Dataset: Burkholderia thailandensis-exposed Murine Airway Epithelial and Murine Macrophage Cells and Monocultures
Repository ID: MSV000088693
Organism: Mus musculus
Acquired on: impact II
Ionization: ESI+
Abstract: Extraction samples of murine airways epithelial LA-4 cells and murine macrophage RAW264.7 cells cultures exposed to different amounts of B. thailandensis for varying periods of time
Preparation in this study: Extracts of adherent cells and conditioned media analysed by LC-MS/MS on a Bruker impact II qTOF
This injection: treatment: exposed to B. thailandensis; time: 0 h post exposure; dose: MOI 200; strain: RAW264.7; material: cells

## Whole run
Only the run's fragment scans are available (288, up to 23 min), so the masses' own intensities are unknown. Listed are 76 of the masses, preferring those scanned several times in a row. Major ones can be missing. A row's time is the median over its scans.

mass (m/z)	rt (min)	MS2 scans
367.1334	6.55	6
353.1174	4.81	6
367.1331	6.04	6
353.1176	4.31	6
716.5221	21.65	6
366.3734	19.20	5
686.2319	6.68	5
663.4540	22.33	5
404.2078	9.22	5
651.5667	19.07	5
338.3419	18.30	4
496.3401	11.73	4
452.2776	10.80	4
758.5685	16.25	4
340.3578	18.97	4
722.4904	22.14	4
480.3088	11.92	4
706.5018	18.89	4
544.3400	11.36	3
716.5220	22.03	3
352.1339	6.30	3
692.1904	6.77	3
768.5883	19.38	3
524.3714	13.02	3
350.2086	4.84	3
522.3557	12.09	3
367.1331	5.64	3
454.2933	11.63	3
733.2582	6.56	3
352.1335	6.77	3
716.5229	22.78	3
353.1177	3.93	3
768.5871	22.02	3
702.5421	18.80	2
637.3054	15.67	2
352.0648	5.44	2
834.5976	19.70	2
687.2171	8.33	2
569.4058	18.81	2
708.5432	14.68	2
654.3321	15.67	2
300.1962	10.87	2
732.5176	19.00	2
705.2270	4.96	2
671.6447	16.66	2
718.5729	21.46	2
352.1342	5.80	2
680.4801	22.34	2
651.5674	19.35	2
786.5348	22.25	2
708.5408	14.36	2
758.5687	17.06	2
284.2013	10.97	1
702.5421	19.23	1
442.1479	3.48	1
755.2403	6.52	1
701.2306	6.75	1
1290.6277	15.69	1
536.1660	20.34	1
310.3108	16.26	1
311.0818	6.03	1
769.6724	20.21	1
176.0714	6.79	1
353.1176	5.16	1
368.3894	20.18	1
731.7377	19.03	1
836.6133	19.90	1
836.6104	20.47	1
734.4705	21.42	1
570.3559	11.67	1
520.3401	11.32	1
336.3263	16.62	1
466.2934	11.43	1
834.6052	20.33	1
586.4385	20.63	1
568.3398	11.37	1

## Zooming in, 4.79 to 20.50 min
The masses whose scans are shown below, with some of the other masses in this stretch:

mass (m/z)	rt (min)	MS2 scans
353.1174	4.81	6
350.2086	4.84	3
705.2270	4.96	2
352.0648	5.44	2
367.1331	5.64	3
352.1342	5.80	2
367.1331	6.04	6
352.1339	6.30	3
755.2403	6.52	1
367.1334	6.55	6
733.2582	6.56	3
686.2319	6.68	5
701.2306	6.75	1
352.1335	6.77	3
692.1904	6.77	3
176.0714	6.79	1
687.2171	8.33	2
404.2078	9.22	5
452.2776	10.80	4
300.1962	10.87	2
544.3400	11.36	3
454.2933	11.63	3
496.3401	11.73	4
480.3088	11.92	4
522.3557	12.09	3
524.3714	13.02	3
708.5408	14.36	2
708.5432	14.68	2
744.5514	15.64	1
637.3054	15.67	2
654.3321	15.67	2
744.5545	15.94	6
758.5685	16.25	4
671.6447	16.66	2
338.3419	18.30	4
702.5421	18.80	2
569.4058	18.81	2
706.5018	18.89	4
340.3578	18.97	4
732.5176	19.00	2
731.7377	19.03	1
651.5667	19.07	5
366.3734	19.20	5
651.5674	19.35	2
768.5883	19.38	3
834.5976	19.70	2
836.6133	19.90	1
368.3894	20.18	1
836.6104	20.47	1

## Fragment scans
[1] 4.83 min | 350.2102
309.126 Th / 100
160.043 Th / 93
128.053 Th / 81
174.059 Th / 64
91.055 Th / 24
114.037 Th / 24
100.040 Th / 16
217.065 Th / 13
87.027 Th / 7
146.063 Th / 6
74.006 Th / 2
Fragments with one fitting formula: 100.040 C4H6NO2+, 91.055 C7H7+. Often a marker: 91.055 (benzyl or tropylium); isomers are possible.

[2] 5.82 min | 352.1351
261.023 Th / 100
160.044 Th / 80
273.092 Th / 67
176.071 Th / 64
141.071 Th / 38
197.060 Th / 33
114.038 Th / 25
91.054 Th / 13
[M+NH4]+ of C16H18N2O4S; a weak lead is Penicillin G, CC1(C)SC2C(NC(=O)Cc3ccccc3)C(=O)N2C1C(=O)O or something close to it. Estimated probability 0.62. Class: Peptidomimetics.
Annotated peaks: 91.054 = C7H7+; 114.038 = C5H8NS+; 141.071 = C11H9+; 160.044 = C6H10NO2S+; 176.071 = C10H10NO2+; 273.092 = C14H15N3OS+•

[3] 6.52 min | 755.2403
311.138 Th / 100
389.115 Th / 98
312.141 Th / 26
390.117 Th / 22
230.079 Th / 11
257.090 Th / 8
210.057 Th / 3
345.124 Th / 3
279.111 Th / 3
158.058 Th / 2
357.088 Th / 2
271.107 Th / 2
Ion formula C34H44N4NaO10S2+; adduct and structure open. Another ion of the same compound would help confirm this. Estimated probability 0.94.

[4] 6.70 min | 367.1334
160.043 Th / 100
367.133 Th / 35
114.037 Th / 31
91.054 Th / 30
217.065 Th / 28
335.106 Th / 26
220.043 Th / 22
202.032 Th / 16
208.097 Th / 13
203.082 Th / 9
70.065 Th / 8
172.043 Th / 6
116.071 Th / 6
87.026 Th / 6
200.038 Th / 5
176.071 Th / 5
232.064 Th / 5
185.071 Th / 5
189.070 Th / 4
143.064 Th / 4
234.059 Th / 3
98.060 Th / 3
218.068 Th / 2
[M+H]+ of C17H22N2O5S, probably COC(=O)C(NC(=O)Cc1ccccc1)C1NC(C(=O)O)C(C)(C)S1. Estimated probability 0.70. Class: Carboxylic acids and derivatives.
Structure candidates for C17H22N2O5S [M+H]+, most likely first: 70% COC(=O)C(NC(=O)Cc1ccccc1)C1NC(C(=O)O)C(C)(C)S1; 30% none of these
Annotated peaks: 70.065 = C4H8N+; 87.026 = C4H7S+; 91.054 = C7H7+ benzyl/tropylium; 114.037 = C5H8NS+; 116.071 = C5H10NO2+; 160.043 = C6H10NO2S+ (piece *C1NC(C(=O)O)C(C)(C)S1); 172.043 = C7H10NO2S+; 176.071 = C10H10NO2+; 185.071 = C11H9N2O+; 200.038 = C8H10NO3S+; 202.032 = C11H8NOS+; 203.082 = C11H11N2O2+; 208.097 = C11H14NO3+ (piece *C(NC(=O)Cc1ccccc1)C(=O)OC); 220.043 = C11H10NO2S+; 232.064 = C9H14NO4S+ (piece *C(C(=O)OC)C1NC(C(=O)O)C(C)(C)S1); 335.106 = C16H19N2O4S+; 367.133 = C17H23N2O5S+ (precursor)

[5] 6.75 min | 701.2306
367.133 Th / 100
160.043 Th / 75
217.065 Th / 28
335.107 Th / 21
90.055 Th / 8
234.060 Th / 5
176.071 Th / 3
Precursor ion composition C23H45N2O20S+; no structure assigned.
Annotated peaks: 90.055 = C3H8NO2+; 160.043 = C6H10NO2S+; 234.060 = C8H12NO7+; 335.107 = C16H19N2O4S+; 367.133 = C17H23N2O5S+

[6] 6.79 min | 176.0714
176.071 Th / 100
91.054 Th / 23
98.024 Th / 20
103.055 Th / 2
Ion formula C10H10NO2+; adduct and structure open. Possibly formed in the source. Estimated probability 1.00.
Annotated peaks: 91.054 = C7H7+; 98.024 = C4H4NO2+; 103.055 = C8H7+; 176.071 = C10H10NO2+ (precursor)

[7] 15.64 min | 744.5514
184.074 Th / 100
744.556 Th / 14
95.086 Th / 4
C41H79NO8P+; most likely C41H78NO8P as [M+H]+. No structure assigned. A better scan would help confirm this. Estimated probability 0.80.

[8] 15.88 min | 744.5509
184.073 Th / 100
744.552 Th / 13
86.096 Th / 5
C41H79NO8P+; most likely C41H78NO8P as [M+H]+. No structure assigned. Estimated probability 0.89.
Annotated peaks: 86.096 = C5H12N+; 744.552 = C41H79NO8P+ (precursor)

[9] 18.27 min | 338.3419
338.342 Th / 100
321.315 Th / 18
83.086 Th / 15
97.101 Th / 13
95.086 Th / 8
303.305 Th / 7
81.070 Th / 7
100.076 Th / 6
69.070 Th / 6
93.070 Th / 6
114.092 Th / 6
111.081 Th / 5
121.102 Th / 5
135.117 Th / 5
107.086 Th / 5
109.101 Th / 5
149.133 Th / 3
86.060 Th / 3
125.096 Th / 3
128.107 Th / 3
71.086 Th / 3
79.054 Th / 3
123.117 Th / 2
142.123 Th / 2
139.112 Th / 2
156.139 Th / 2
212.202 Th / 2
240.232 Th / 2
C22H44NO+; most likely C22H43NO as [M+H]+. No structure assigned. Estimated probability 0.95. Class: Fatty Acyls.
Annotated peaks: 69.070 = C5H9+; 71.086 = C5H11+; 79.054 = C6H7+; 81.070 = C6H9+; 83.086 = C6H11+; 86.060 = C4H8NO+; 93.070 = C7H9+; 95.086 = C7H11+; 97.101 = C7H13+; 100.076 = C5H10NO+; 107.086 = C8H11+; 109.101 = C8H13+; 111.081 = C7H11O+; 114.092 = C6H12NO+; 121.102 = C9H13+; 123.117 = C9H15+; 125.096 = C8H13O+; 128.107 = C7H14NO+; 135.117 = C10H15+; 139.112 = C9H15O+; 142.123 = C8H16NO+; 149.133 = C11H17+; 156.139 = C9H18NO+; 212.202 = C13H26NO+; 240.232 = C15H30NO+; 303.305 = C22H39+; 321.315 = C22H41O+; 338.342 = C22H44NO+ (precursor)

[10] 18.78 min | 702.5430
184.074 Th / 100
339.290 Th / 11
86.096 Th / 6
Ion formula probably C39H77NO7P+.
Annotated peaks: 86.096 = C5H12N+; 339.290 = C21H39O3+

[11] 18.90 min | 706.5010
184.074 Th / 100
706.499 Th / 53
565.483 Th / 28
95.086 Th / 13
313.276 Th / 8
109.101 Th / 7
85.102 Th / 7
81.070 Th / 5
Ion formula probably C37H73NO9P+. Estimated probability 0.74.
Annotated peaks: 81.070 = C6H9+; 85.102 = C6H13+; 95.086 = C7H11+; 109.101 = C8H13+; 313.276 = C19H37O3+; 565.483 = C35H65O5+; 706.499 = C37H73NO9P+ (precursor)

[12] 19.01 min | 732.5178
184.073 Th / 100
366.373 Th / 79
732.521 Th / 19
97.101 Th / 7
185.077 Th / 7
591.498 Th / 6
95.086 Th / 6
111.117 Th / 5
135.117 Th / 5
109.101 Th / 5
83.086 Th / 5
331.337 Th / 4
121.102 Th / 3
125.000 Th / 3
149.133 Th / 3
Tentative formulas, best first: C39H75NO9P+, score 0.84. If right, neutral C39H74NO9P, [M+H]+. If C39H75NO9P+: assigned ions: 591.498 C37H67O5+, 366.373 C24H48NO+, 135.117 C10H15+, 111.117 C8H15+, 109.101 C8H13+, 97.101 C7H13+, 95.086 C7H11+, 83.086 C6H11+.

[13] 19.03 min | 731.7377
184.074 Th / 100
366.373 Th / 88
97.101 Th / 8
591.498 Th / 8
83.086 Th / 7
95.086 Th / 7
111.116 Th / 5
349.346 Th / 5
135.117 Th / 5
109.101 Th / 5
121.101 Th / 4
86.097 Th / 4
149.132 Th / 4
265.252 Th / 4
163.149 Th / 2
The ion at 366.373 would be the monomer if this is a proton-bound dimer. Fragments with one fitting formula: 111.116 C8H15+, 97.101 C7H13+, 95.086 C7H11+, 83.086 C6H11+.

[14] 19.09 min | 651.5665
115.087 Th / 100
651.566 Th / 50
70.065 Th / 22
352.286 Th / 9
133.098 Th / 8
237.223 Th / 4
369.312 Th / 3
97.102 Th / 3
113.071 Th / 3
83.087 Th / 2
[M+H]+ of C39H74N2O5; a weak lead is CCCCCCCCC=CCCCCCCCCCCCC(=O)OC(CCCCC)CCCCCC(=O)NC(CCCN)C(=O)O or something close to it. Estimated probability 0.53. Class: Carboxylic acids and derivatives.
Annotated peaks: 70.065 = C4H8N+; 115.087 = C5H11N2O+; 133.098 = C5H13N2O2+; 352.286 = C21H38NO3+; 651.566 = C39H75N2O5+ (precursor)

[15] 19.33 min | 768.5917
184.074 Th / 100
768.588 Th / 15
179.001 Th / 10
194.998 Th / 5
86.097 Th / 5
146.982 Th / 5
Ion formula probably C44H83NO7P+. Estimated probability 0.90. Class: Glycerophospholipids.
Annotated peaks: 86.097 = C5H12N+; 768.588 = C44H83NO7P+ (precursor)

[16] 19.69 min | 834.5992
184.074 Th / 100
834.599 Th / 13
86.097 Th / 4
Probably PC 40:6, C48H84NO8P, as [M+H]+. Estimated probability 0.84.

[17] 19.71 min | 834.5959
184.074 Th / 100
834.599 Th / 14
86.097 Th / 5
Lipid PC 40:6 (C48H84NO8P, [M+H]+); chains and positions are not fixed. Estimated probability 0.95.
Annotated peaks: 86.097 = C5H12N+; 834.599 = C48H85NO8P+ (precursor)

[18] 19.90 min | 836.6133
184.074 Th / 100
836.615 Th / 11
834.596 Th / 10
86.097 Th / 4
Ion formula probably C48H87NO8P+. Estimated probability 0.53.
Annotated peaks: 86.097 = C5H12N+; 836.615 = C48H87NO8P+ (precursor)

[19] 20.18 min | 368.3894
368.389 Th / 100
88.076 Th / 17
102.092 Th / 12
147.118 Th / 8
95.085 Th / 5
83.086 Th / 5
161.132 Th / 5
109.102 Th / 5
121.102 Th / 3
[M+H]+ of C24H49NO; a weak lead is tetracosanamide, CCCCCCCCCCCCCCCCCCCCCCCC(N)=O or something close to it. Estimated probability 0.60. Class: Fatty Acyls.
Annotated peaks: 83.086 = C6H11+; 88.076 = C4H10NO+; 95.085 = C7H11+; 102.092 = C5H12NO+; 109.102 = C8H13+; 121.102 = C9H13+; 368.389 = C24H50NO+ (precursor)

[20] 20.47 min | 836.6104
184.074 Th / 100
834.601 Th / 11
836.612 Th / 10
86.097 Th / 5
Tentatively the lipid PC 40:6 (C48H84NO8P, [M+H]+). The selected precursor is its M+2 isotope peak. Estimated probability 0.57.

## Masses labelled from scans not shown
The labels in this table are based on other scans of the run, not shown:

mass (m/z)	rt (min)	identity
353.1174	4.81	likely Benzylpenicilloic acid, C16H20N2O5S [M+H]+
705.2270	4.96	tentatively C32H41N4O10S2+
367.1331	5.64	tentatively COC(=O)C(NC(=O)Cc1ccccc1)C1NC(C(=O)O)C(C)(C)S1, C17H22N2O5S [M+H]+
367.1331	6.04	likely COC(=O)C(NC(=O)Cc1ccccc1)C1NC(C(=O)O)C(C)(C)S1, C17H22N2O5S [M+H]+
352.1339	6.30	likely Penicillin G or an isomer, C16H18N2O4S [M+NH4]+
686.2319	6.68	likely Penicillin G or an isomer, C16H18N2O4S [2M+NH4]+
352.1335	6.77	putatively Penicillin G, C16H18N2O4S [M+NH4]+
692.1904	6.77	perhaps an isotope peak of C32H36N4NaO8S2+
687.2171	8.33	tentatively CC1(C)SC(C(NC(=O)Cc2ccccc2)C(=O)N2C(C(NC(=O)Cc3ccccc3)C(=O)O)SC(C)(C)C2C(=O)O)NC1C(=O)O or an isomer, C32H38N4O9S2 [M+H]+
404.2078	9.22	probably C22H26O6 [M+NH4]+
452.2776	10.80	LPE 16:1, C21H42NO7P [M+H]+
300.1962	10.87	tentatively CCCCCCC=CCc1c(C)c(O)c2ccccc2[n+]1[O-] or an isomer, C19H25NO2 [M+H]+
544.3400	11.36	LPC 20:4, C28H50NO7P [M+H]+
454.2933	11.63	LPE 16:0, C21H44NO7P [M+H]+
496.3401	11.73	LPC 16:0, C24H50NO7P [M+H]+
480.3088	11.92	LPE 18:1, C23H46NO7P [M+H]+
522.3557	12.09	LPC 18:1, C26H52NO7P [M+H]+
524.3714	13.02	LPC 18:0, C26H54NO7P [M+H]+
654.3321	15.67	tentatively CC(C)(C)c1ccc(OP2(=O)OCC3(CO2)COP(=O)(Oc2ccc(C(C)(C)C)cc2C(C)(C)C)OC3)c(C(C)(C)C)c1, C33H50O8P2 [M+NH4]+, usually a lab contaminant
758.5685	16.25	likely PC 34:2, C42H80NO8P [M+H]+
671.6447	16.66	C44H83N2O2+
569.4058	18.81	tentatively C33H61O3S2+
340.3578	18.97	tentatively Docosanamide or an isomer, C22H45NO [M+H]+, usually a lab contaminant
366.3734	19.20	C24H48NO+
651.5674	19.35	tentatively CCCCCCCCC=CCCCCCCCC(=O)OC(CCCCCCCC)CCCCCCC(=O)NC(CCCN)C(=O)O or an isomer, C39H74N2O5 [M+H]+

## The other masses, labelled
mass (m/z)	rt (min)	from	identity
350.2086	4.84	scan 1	unknown
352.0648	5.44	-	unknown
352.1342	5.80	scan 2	tentatively Penicillin G or an isomer, C16H18N2O4S [M+NH4]+
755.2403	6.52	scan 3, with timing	probably [2M+Na]+ of the molecule that gives 367.1334 (C17H22N2O5S)
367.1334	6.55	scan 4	likely COC(=O)C(NC(=O)Cc1ccccc1)C1NC(C(=O)O)C(C)(C)S1, C17H22N2O5S [M+H]+
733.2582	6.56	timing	probably [2M+H]+ of the molecule that gives 367.1334 (C17H22N2O5S)
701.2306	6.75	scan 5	C23H45N2O20S+
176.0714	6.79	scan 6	C10H10NO2+
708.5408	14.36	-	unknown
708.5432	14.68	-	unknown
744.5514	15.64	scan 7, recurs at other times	probably C41H78NO8P [M+H]+ (perhaps background, or a peak's tail)
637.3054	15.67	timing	probably [M+H]+ of the molecule that gives 654.3321 (C33H50O8P2), usually a lab contaminant
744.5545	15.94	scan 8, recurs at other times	probably C41H78NO8P [M+H]+ (perhaps background, or a peak's tail)
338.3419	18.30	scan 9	probably C22H43NO [M+H]+
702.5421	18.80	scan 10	tentatively C39H77NO7P+
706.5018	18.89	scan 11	tentatively C37H73NO9P+
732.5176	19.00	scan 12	unknown
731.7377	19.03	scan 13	unknown
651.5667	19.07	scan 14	tentatively CCCCCCCCC=CCCCCCCCCCCCC(=O)OC(CCCCC)CCCCCC(=O)NC(CCCN)C(=O)O or an isomer, C39H74N2O5 [M+H]+
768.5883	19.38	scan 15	tentatively C44H83NO7P+
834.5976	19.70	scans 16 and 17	likely PC 40:6, C48H84NO8P [M+H]+
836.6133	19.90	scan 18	tentatively C48H87NO8P+
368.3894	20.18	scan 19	tentatively tetracosanamide or an isomer, C24H49NO [M+H]+, usually a lab contaminant
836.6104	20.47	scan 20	perhaps an isotope peak of C48H85NO8P+

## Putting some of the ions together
- At 6.55 min, 3 masses probably come from one molecule, likely COC(=O)C(NC(=O)Cc1ccccc1)C1NC(C(=O)O)C(C)(C)S1 (C17H22N2O5S): 367.1334 [M+H]+, 733.2582 [2M+H]+ and 755.2403 [2M+Na]+.
- At 15.67 min, 2 masses probably come from one molecule, tentatively CC(C)(C)c1ccc(OP2(=O)OCC3(CO2)COP(=O)(Oc2ccc(C(C)(C)C)cc2C(C)(C)C)OC3)c(C(C)(C)C)c1 (C33H50O8P2), usually a lab contaminant: 654.3321 [M+NH4]+ and 637.3054 [M+H]+.